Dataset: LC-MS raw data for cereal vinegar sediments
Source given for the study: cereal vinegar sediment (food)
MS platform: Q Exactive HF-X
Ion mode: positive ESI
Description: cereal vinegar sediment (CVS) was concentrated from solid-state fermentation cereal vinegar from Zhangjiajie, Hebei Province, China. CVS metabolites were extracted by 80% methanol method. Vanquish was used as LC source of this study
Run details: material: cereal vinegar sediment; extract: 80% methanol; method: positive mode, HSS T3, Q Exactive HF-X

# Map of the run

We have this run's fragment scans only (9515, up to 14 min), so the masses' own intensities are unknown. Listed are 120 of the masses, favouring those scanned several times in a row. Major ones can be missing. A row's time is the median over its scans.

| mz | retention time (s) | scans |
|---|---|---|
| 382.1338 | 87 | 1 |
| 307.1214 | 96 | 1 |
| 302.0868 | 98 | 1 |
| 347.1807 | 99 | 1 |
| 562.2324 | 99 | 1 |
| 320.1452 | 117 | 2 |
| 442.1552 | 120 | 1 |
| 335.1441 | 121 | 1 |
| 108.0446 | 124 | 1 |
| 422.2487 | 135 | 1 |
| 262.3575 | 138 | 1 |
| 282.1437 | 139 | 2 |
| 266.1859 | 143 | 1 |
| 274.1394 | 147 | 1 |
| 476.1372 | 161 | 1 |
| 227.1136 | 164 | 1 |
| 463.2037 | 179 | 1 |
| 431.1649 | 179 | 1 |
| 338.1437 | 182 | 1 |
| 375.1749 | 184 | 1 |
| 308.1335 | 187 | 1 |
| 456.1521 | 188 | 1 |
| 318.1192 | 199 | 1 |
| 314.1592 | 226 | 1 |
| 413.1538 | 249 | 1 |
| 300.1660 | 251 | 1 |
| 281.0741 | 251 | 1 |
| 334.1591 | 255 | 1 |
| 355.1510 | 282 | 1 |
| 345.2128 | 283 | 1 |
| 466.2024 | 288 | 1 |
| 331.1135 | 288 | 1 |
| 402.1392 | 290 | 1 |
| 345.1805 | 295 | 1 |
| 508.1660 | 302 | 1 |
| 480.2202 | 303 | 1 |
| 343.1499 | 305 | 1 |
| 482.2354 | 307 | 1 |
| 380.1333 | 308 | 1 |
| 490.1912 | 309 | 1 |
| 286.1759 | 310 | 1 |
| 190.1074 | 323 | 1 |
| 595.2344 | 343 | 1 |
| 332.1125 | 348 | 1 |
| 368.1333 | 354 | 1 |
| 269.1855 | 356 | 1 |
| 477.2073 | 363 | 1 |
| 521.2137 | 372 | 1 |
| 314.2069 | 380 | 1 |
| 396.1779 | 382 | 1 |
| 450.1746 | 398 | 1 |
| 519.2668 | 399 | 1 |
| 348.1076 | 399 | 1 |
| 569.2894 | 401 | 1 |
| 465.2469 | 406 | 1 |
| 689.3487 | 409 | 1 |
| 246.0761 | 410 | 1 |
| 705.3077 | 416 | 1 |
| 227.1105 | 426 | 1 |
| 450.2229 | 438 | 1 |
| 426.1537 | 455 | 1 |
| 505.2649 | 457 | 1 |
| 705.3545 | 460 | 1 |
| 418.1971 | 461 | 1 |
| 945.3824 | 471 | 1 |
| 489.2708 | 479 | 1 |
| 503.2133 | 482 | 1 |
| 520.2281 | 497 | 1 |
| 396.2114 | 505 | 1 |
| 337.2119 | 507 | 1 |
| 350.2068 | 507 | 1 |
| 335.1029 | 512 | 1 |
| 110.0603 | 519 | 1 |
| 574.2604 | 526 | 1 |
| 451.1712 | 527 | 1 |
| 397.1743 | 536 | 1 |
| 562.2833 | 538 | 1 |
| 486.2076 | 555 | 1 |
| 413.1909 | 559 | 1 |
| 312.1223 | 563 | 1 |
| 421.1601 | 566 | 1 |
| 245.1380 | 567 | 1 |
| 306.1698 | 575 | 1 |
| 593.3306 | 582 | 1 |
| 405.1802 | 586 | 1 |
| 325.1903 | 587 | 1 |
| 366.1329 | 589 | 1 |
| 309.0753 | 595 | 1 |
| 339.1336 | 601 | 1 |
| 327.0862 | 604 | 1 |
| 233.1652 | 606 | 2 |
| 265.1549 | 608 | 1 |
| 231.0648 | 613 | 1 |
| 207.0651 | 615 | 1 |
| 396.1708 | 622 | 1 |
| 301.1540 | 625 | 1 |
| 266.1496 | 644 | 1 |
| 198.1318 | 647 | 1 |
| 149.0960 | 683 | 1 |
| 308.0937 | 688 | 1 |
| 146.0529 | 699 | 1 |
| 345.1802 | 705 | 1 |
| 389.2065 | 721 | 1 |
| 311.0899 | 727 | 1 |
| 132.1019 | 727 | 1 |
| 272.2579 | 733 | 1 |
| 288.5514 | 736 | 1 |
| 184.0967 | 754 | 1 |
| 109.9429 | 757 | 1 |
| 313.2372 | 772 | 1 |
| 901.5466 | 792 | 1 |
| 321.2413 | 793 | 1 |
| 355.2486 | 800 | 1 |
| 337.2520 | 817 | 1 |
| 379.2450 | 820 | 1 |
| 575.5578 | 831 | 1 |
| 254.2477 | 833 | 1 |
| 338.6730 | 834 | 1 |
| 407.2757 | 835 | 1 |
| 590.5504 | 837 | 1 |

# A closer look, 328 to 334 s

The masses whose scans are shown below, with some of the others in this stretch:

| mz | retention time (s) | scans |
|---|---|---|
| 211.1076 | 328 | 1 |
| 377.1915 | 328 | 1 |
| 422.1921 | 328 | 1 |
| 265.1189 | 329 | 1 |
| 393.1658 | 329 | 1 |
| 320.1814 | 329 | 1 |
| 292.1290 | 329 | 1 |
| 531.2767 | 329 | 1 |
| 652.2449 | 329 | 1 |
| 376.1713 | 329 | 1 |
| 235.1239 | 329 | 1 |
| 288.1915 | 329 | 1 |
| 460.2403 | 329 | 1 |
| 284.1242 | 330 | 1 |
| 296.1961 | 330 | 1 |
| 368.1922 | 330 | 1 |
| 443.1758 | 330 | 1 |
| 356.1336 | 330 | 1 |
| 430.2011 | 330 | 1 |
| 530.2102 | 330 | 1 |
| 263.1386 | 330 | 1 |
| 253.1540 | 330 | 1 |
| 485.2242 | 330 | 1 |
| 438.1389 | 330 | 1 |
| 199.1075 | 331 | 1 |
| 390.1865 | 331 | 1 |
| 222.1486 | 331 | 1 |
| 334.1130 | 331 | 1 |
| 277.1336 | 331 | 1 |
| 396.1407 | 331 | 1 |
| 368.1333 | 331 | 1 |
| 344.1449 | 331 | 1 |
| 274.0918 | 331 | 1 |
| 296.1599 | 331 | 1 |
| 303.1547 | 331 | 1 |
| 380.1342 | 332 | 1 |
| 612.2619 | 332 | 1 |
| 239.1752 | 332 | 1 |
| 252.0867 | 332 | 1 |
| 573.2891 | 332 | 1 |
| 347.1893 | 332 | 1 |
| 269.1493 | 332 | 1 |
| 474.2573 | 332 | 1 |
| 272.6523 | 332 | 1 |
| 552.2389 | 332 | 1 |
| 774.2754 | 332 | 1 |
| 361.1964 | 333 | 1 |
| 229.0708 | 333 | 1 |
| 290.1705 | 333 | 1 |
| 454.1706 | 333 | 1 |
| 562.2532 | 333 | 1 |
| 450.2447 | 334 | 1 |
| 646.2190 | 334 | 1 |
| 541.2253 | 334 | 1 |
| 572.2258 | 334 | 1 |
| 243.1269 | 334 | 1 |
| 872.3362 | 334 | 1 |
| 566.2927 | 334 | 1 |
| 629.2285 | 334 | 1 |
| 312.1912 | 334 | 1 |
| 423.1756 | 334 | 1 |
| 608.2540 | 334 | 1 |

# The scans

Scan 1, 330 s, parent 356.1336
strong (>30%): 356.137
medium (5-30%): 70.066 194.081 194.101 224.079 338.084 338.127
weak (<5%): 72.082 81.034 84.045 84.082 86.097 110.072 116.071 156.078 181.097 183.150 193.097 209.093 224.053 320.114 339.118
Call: Tentative composition C16H22NO8+. Another ion of the same compound would help confirm this. Estimated probability 0.76.
Annotated peaks:
70.066 C4H8N+
72.082 C4H10N+
81.034 C5H5O+
84.045 C4H6NO+
84.082 C5H10N+
86.097 C5H12N+
116.071 C5H10NO2+
194.081 C10H12NO3+
320.114 C16H18NO6+ (2 H2O lost)
356.137 C16H22NO8+ (precursor)

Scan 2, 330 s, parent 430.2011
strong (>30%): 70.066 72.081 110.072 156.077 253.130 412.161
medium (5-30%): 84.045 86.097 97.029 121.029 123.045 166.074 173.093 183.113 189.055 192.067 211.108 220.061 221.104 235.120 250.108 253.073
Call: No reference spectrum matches. No confident formula. Small ions: 173.093 C7H13N2O3+, 156.077 C6H10N3O2+, 123.045 C7H7O2+, 110.072 C5H8N3+, 97.029 C5H5O2+, 86.097 C5H12N+, 84.045 C4H6NO+, 72.081 C4H10N+, 70.066 C4H8N+. Commonly read as 110.072 (histidine immonium), 86.097 (leucine or isoleucine immonium), 84.045 (glutamate or glutamine fragment), though other structures fit.

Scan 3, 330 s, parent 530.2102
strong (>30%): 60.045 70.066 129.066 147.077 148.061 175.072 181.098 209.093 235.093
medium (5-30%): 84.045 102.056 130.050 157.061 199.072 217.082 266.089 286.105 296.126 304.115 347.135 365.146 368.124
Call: Ion C21H32N5O11+, likely [M+H]+ of C21H31N5O11; structure open. Estimated probability 0.96. Likely class: Polypeptides.
Annotated peaks:
60.045 C2H6NO+
70.066 C4H8N+
84.045 C4H6NO+
102.056 C4H8NO2+
129.066 C5H9N2O2+
130.050 C5H8NO3+
147.077 C5H11N2O3+
148.061 C5H10NO4+
157.061 C6H9N2O3+
175.072 C6H11N2O4+
181.098 C9H13N2O2+
199.072 C8H11N2O4+
209.093 C10H13N2O3+
217.082 C8H13N2O5+
235.093 C8H15N2O6+
266.089 C10H12N5O4+
286.105 C11H16N3O6+
296.126 C13H18N3O5+
304.115 C11H18N3O7+
368.124 C16H20N2O8+•

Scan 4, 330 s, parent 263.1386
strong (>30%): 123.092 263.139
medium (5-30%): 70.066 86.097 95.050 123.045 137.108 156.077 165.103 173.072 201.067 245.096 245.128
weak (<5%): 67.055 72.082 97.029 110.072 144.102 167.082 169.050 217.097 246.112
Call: Tentative composition C14H19N2O3+. Estimated probability 0.81.
Annotated peaks:
67.055 C5H7+
70.066 C4H8N+
72.082 C4H10N+
86.097 C5H12N+
95.050 C6H7O+
97.029 C5H5O2+
123.045 C7H7O2+
123.092 C7H11N2+
137.108 C8H13N2+
144.102 C7H14NO2+
165.103 C9H13N2O+ (C5H6O2 lost)
167.082 C8H11N2O2+ (C6H8O lost)
173.072 C10H9N2O+ (C4H10O2 lost)
201.067 C11H9N2O2+
263.139 C14H19N2O3+ (precursor)

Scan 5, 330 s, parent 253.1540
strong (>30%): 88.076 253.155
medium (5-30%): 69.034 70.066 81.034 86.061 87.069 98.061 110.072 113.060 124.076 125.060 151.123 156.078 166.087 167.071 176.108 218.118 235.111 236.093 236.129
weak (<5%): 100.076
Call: Tentative composition C13H21N2O3+. This scan alone may not settle the call. Estimated probability 0.75.
Annotated peaks:
69.034 C4H5O+
70.066 C4H8N+
81.034 C5H5O+
86.061 C4H8NO+
88.076 C4H10NO+
98.061 C5H8NO+
100.076 C5H10NO+
113.060 C6H9O2+
124.076 C7H10NO+
125.060 C7H9O2+
151.123 C9H15N2+
166.087 C9H12NO2+ (C4H9NO lost)
167.071 C9H11O3+ (C4H10N2 lost)
176.108 C11H14NO+ (C2H7NO2 lost)
218.118 C13H16NO2+ (H2O + NH3 lost)
236.129 C13H18NO3+ (NH3 lost)
253.155 C13H21N2O3+ (precursor)

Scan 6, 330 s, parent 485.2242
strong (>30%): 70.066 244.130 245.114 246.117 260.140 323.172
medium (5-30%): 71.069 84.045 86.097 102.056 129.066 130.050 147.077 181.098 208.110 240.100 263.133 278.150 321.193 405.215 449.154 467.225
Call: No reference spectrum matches. Tentative formulas, best first: C21H33N4O9+, score 0.11. Small ions: 147.077 C5H11N2O3+, 130.050 C5H8NO3+, 129.066 C5H9N2O2+, 102.056 C4H8NO2+, 86.097 C5H12N+, 84.045 C4H6NO+, 70.066 C4H8N+. Commonly read as 84.045 (glutamate or glutamine fragment), 70.066 (proline immonium), though other structures fit.

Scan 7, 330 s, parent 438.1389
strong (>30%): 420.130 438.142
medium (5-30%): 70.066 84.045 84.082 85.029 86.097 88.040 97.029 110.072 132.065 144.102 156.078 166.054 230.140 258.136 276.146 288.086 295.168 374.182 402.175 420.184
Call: Tentative composition C20H24NO10+. Estimated probability 0.53.
Annotated peaks:
85.029 C4H5O2+
97.029 C5H5O2+
258.136 C12H20NO5+
288.086 C12H16O8+•
420.130 C20H22NO9+ (H2O lost)
438.142 C20H24NO10+ (precursor)

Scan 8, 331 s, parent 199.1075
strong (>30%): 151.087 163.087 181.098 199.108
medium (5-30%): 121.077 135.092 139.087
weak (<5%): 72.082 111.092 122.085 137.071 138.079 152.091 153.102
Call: Ion formula C9H15N2O3+; adduct and structure open. Estimated probability 1.00.
Annotated peaks:
121.077 C7H9N2+ (C2H6O3 lost)
135.092 C8H11N2+ (CH2O2 + H2O lost)
139.087 C7H11N2O+ (C2H4O2 lost)
151.087 C8H11N2O+ (CH4O2 lost)
163.087 C9H11N2O+ (2 H2O lost)
181.098 C9H13N2O2+ (H2O lost)
199.108 C9H15N2O3+ (precursor)

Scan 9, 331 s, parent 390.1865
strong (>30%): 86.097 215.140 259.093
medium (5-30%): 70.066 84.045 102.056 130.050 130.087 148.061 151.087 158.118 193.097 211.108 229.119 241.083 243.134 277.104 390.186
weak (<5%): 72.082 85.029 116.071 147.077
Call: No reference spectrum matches. No confident formula. Small ions: 158.118 C8H16NO2+, 151.087 C8H11N2O+, 148.061 C5H10NO4+, 130.087 C6H12NO2+, 130.050 C5H8NO3+, 102.056 C4H8NO2+, 86.097 C5H12N+, 84.045 C4H6NO+, 70.066 C4H8N+. Commonly read as 86.097 (leucine or isoleucine immonium), though other structures fit.

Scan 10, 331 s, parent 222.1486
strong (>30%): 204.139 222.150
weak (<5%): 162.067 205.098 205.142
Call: Ion formula C13H20NO2+; adduct and structure open. Estimated probability 0.97.
Annotated peaks:
204.139 C13H18NO+ (H2O lost)
222.150 C13H20NO2+ (precursor)

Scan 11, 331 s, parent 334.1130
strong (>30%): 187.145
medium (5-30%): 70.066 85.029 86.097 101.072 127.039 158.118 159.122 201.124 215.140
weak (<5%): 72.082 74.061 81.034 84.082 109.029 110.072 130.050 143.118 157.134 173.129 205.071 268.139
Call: Tentative composition C13H20NO9+. Another ion of the same compound would help confirm this. Much of the strong signal is not assigned to this ion.

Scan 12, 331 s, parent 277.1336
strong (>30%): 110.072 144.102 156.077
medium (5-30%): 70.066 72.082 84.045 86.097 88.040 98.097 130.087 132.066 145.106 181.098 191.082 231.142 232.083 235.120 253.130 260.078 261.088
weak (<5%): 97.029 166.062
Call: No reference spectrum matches. No confident formula. Small ions: 156.077 C6H10N3O2+, 144.102 C7H14NO2+, 132.066 C5H10NO3+, 130.087 C6H12NO2+, 110.072 C5H8N3+, 98.097 C6H12N+, 88.040 C3H6NO2+, 86.097 C5H12N+, 84.045 C4H6NO+, 72.082 C4H10N+, 70.066 C4H8N+. Commonly read as 110.072 (histidine immonium), 86.097 (leucine or isoleucine immonium), 70.066 (proline immonium), though other structures fit.

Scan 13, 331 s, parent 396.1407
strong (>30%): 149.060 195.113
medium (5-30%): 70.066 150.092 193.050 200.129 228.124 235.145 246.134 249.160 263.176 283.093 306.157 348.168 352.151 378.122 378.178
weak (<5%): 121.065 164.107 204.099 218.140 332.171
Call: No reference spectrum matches. No confident formula. Small ions: 150.092 C9H12NO+, 70.066 C4H8N+.

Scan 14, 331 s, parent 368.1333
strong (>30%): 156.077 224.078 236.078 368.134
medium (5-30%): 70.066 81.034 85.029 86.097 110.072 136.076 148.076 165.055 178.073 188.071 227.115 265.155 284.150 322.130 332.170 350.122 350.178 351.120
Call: Tentative composition C17H22NO8+. Estimated probability 0.53.
Annotated peaks:
70.066 C4H8N+
81.034 C5H5O+
85.029 C4H5O2+
86.097 C5H12N+
136.076 C8H10NO+
148.076 C9H10NO+
165.055 C9H9O3+
178.073 C6H12NO5+
188.071 C11H10NO2+
224.078 C7H14NO7+
236.078 C8H14NO7+
284.150 C14H22NO5+ (C3O3 lost)
322.130 C16H20NO6+ (CH2O2 lost)
368.134 C17H22NO8+ (precursor)

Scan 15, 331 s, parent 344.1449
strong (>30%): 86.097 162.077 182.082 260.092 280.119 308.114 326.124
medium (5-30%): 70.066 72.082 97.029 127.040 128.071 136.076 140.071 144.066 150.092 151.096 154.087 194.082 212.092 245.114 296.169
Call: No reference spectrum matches. No confident formula. Small ions: 154.087 C8H12NO2+, 150.092 C9H12NO+, 144.066 C6H10NO3+, 140.071 C7H10NO2+, 136.076 C8H10NO+, 128.071 C6H10NO2+, 127.040 C6H7O3+, 97.029 C5H5O2+, 86.097 C5H12N+, 72.082 C4H10N+, 70.066 C4H8N+. Commonly read as 136.076 (tyrosine immonium), 86.097 (leucine or isoleucine immonium), 70.066 (proline immonium), though other structures fit.

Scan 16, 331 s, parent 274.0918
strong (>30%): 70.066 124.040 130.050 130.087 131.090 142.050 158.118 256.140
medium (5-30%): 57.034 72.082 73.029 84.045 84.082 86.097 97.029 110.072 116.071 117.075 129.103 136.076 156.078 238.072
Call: Ion C11H16NO7+, likely [M+H]+ of C11H15NO7; structure open. Estimated probability 0.85.
Annotated peaks:
57.034 C3H5O+
70.066 C4H8N+
72.082 C4H10N+
73.029 C3H5O2+
84.045 C4H6NO+
84.082 C5H10N+
86.097 C5H12N+
97.029 C5H5O2+
116.071 C5H10NO2+
124.040 C6H6NO2+
130.050 C5H8NO3+
130.087 C6H12NO2+
136.076 C8H10NO+
142.050 C6H8NO3+
158.118 C8H16NO2+
238.072 C11H12NO5+ (2 H2O lost)

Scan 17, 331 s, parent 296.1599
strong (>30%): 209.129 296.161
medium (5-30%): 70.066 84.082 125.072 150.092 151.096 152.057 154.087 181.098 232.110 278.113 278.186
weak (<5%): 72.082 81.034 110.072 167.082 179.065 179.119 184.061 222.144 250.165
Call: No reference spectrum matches. Tentative formulas, best first: C14H22N3O4+, score 0.79. The first would be C14H21N3O4 as [M+H]+. Assuming C14H22N3O4+: peaks explained: 232.110 C12H14N3O2+, 209.129 C11H17N2O2+, 181.098 C9H13N2O2+, 154.087 C8H12NO2+, 150.092 C9H12NO+, 125.072 C6H9N2O+, 84.082 C5H10N+, 70.066 C4H8N+.

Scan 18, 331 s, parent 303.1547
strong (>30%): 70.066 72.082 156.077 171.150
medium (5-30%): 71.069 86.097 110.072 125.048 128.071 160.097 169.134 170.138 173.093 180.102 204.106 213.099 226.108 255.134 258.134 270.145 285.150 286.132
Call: Tentative composition C13H23N2O6+. Estimated probability 0.84.
Annotated peaks:
70.066 C4H8N+
72.082 C4H10N+
86.097 C5H12N+
128.071 C6H10NO2+
160.097 C7H14NO3+
169.134 C9H17N2O+
171.150 C9H19N2O+
173.093 C7H13N2O3+
180.102 C10H14NO2+
226.108 C11H16NO4+ (C2H7NO2 lost)
255.134 C12H19N2O4+ (CH4O2 lost)
258.134 C12H20NO5+ (CH3NO lost)

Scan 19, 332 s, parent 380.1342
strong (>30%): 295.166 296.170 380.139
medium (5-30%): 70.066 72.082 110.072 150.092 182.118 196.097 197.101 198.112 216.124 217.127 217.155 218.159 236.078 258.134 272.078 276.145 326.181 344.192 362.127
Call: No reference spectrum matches. No confident formula. Small ions: 150.092 C9H12NO+, 110.072 C5H8N3+, 72.082 C4H10N+, 70.066 C4H8N+.

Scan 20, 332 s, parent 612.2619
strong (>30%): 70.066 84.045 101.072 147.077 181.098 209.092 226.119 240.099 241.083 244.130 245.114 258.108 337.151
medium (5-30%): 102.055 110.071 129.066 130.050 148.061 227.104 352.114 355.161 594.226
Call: Tentative composition C25H38N7O11+. Estimated probability 0.53.
Annotated peaks:
70.066 C4H8N+
84.045 C4H6NO+
101.072 C4H9N2O+
102.055 C4H8NO2+
110.071 C5H8N3+
129.066 C5H9N2O2+
130.050 C5H8NO3+
147.077 C5H11N2O3+
148.061 C5H10NO4+
181.098 C9H13N2O2+
209.092 C10H13N2O3+
226.119 C10H16N3O3+
240.099 C10H14N3O4+
241.083 C10H13N2O5+
244.130 C10H18N3O4+
245.114 C10H17N2O5+
258.108 C8H14N6O4+•
355.161 C14H27O10+

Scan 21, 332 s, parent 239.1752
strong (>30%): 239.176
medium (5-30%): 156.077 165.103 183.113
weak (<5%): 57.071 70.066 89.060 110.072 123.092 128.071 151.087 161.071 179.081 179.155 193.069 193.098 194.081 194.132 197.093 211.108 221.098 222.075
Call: Tentative composition C13H23N2O2+. Another ion of the same compound would help confirm this. Estimated probability 0.89.
Annotated peaks:
57.071 C4H9+
70.066 C4H8N+
123.092 C7H11N2+
128.071 C6H10NO2+
151.087 C8H11N2O+ (C5H12O lost)
165.103 C9H13N2O+ (C4H10O lost)
179.155 C11H19N2+ (C2H4O2 lost)
183.113 C9H15N2O2+ (C4H8 lost)
239.176 C13H23N2O2+ (precursor)

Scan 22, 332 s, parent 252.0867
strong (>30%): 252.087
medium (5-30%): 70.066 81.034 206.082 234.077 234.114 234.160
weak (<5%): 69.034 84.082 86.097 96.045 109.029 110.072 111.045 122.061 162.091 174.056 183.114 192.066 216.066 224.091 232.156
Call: Tentative composition C12H14NO5+. This scan alone may not settle the call. Estimated probability 0.87.
Annotated peaks:
69.034 C4H5O+
70.066 C4H8N+
81.034 C5H5O+
84.082 C5H10N+
96.045 C5H6NO+
109.029 C6H5O2+
111.045 C6H7O2+
122.061 C7H8NO+
174.056 C10H8NO2+ (C2H6O3 lost)
192.066 C10H10NO3+ (C2H4O2 lost)
206.082 C11H12NO3+ (CH2O2 lost)
216.066 C12H10NO3+ (2 H2O lost)
234.077 C12H12NO4+ (H2O lost)
252.087 C12H14NO5+ (precursor)

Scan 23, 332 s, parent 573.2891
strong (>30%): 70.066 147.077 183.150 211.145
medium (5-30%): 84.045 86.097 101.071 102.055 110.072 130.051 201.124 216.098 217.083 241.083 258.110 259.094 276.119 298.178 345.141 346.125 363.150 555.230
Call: Ion C24H41N6O10+, likely [M+H]+ of C24H40N6O10; structure open. Estimated probability 1.00. Likely class: Polypeptides.
Annotated peaks:
70.066 C4H8N+
84.045 C4H6NO+
86.097 C5H12N+
101.071 C4H9N2O+
102.055 C4H8NO2+
110.072 C5H8N3+
130.051 C5H8NO3+
147.077 C5H11N2O3+
183.150 C10H19N2O+
201.124 C9H17N2O3+
211.145 C11H19N2O2+
216.098 C8H14N3O4+
217.083 C8H13N2O5+
241.083 C10H13N2O5+
258.110 C10H16N3O5+
298.178 C14H24N3O4+
345.141 C13H21N4O7+
346.125 C13H20N3O8+
363.150 C8H23N6O10+

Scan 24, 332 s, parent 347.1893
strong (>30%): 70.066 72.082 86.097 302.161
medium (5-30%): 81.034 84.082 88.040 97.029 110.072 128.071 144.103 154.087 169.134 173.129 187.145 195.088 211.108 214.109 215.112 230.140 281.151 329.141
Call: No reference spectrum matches. No confident formula. Small ions: 173.129 C8H17N2O2+, 169.134 C9H17N2O+, 144.103 C7H14NO2+, 128.071 C6H10NO2+, 110.072 C5H8N3+, 97.029 C5H5O2+, 88.040 C3H6NO2+, 86.097 C5H12N+, 84.082 C5H10N+, 81.034 C5H5O+, 72.082 C4H10N+, 70.066 C4H8N+. Commonly read as 110.072 (histidine immonium), 86.097 (leucine or isoleucine immonium), 70.066 (proline immonium), though other structures fit.

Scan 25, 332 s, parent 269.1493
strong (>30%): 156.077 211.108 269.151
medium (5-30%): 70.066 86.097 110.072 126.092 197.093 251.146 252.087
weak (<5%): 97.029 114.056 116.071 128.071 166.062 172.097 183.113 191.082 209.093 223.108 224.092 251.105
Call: Tentative composition C13H21N2O4+. Estimated probability 0.56.
Annotated peaks:
70.066 C4H8N+
86.097 C5H12N+
97.029 C5H5O2+
114.056 C5H8NO2+
116.071 C5H10NO2+
126.092 C7H12NO+
128.071 C6H10NO2+
172.097 C8H14NO3+ (C5H7NO lost)
183.113 C9H15N2O2+ (C4H6O2 lost)
191.082 C10H11N2O2+
197.093 C9H13N2O3+ (C4H8O lost)
209.093 C10H13N2O3+ (C3H8O lost)
211.108 C10H15N2O3+ (C3H6O lost)
223.108 C11H15N2O3+ (C2H6O lost)
224.092 C11H14NO4+ (C2H7N lost)
269.151 C13H21N2O4+ (precursor)

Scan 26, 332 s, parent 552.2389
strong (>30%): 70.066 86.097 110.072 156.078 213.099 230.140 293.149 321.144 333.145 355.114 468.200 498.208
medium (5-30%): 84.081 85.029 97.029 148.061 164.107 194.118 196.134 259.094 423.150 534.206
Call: Ion C22H38N3O13+, likely [M+H]+ of C22H37N3O13; structure open. Estimated probability 0.73.
Annotated peaks:
70.066 C4H8N+
84.081 C5H10N+
85.029 C4H5O2+
86.097 C5H12N+
97.029 C5H5O2+
110.072 C5H8N3+
148.061 C5H10NO4+
156.078 C6H10N3O2+
164.107 C10H14NO+
194.118 C11H16NO2+
196.134 C11H18NO2+
230.140 C11H20NO4+
259.094 C10H15N2O6+
468.200 C21H30N3O9+
498.208 C19H34N2O13+•
534.206 C22H34N2O13+•

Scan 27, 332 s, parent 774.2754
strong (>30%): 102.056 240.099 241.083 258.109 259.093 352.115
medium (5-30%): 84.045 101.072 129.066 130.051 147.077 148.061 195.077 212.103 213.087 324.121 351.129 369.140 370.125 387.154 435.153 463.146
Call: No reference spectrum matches. No confident formula. Small ions: 148.061 C5H10NO4+, 147.077 C5H11N2O3+, 130.051 C5H8NO3+, 129.066 C5H9N2O2+, 102.056 C4H8NO2+, 101.072 C4H9N2O+, 84.045 C4H6NO+. Commonly read as 84.045 (glutamate or glutamine fragment), though other structures fit.

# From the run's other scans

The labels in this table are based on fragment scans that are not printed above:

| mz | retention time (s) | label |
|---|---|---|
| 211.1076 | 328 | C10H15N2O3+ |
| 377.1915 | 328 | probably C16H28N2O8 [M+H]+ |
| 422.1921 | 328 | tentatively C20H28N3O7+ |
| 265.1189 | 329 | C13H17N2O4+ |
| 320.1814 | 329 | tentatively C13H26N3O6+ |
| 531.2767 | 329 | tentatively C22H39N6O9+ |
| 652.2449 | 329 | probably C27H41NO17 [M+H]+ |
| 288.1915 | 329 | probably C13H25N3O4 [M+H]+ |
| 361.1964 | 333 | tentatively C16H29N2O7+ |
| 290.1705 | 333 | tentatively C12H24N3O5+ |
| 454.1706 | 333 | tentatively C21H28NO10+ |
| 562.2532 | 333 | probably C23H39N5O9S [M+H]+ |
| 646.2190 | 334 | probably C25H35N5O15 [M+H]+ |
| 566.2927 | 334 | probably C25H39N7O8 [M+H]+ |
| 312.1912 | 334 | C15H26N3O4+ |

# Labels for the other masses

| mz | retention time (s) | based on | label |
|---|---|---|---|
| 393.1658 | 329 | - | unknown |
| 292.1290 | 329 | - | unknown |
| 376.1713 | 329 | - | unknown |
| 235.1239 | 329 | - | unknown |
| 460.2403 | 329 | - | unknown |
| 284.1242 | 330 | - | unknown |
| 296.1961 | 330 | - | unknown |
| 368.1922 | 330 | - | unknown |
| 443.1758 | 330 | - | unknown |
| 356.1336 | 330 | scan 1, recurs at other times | tentatively C16H22NO8+ (perhaps background, or a peak's tail) |
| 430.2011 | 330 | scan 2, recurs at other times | unknown (perhaps background, or a peak's tail) |
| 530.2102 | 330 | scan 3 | probably C21H31N5O11 [M+H]+ |
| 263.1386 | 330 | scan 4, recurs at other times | tentatively C14H19N2O3+ (perhaps background, or a peak's tail) |
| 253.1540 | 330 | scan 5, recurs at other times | tentatively C13H21N2O3+ (perhaps background, or a peak's tail) |
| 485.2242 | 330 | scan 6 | unknown |
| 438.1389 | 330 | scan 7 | tentatively C20H24NO10+ |
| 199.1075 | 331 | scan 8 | C9H15N2O3+ |
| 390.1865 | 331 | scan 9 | unknown |
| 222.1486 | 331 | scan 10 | C13H20NO2+ |
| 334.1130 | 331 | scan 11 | tentatively C13H20NO9+ (the spectrum may be mixed) |
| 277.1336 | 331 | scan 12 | unknown |
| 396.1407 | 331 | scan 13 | unknown |
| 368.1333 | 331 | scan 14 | tentatively C17H22NO8+ |
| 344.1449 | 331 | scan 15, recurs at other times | unknown (perhaps background, or a peak's tail) |
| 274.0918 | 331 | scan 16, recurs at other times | probably C11H15NO7 [M+H]+ (perhaps background, or a peak's tail) |
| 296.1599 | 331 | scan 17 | unknown |
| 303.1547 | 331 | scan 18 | tentatively C13H23N2O6+ |
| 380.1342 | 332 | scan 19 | unknown |
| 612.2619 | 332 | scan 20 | tentatively C25H38N7O11+ |
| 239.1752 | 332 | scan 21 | tentatively C13H23N2O2+ |
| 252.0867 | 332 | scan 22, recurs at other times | tentatively C12H14NO5+ (perhaps background, or a peak's tail) |
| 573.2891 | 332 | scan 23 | probably C24H40N6O10 [M+H]+ |
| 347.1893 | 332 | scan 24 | unknown |
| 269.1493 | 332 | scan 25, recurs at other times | tentatively C13H21N2O4+ (perhaps background, or a peak's tail) |
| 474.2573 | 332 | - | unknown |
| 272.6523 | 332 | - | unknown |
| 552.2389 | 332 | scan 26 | probably C22H37N3O13 [M+H]+ |
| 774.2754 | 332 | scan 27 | unknown |
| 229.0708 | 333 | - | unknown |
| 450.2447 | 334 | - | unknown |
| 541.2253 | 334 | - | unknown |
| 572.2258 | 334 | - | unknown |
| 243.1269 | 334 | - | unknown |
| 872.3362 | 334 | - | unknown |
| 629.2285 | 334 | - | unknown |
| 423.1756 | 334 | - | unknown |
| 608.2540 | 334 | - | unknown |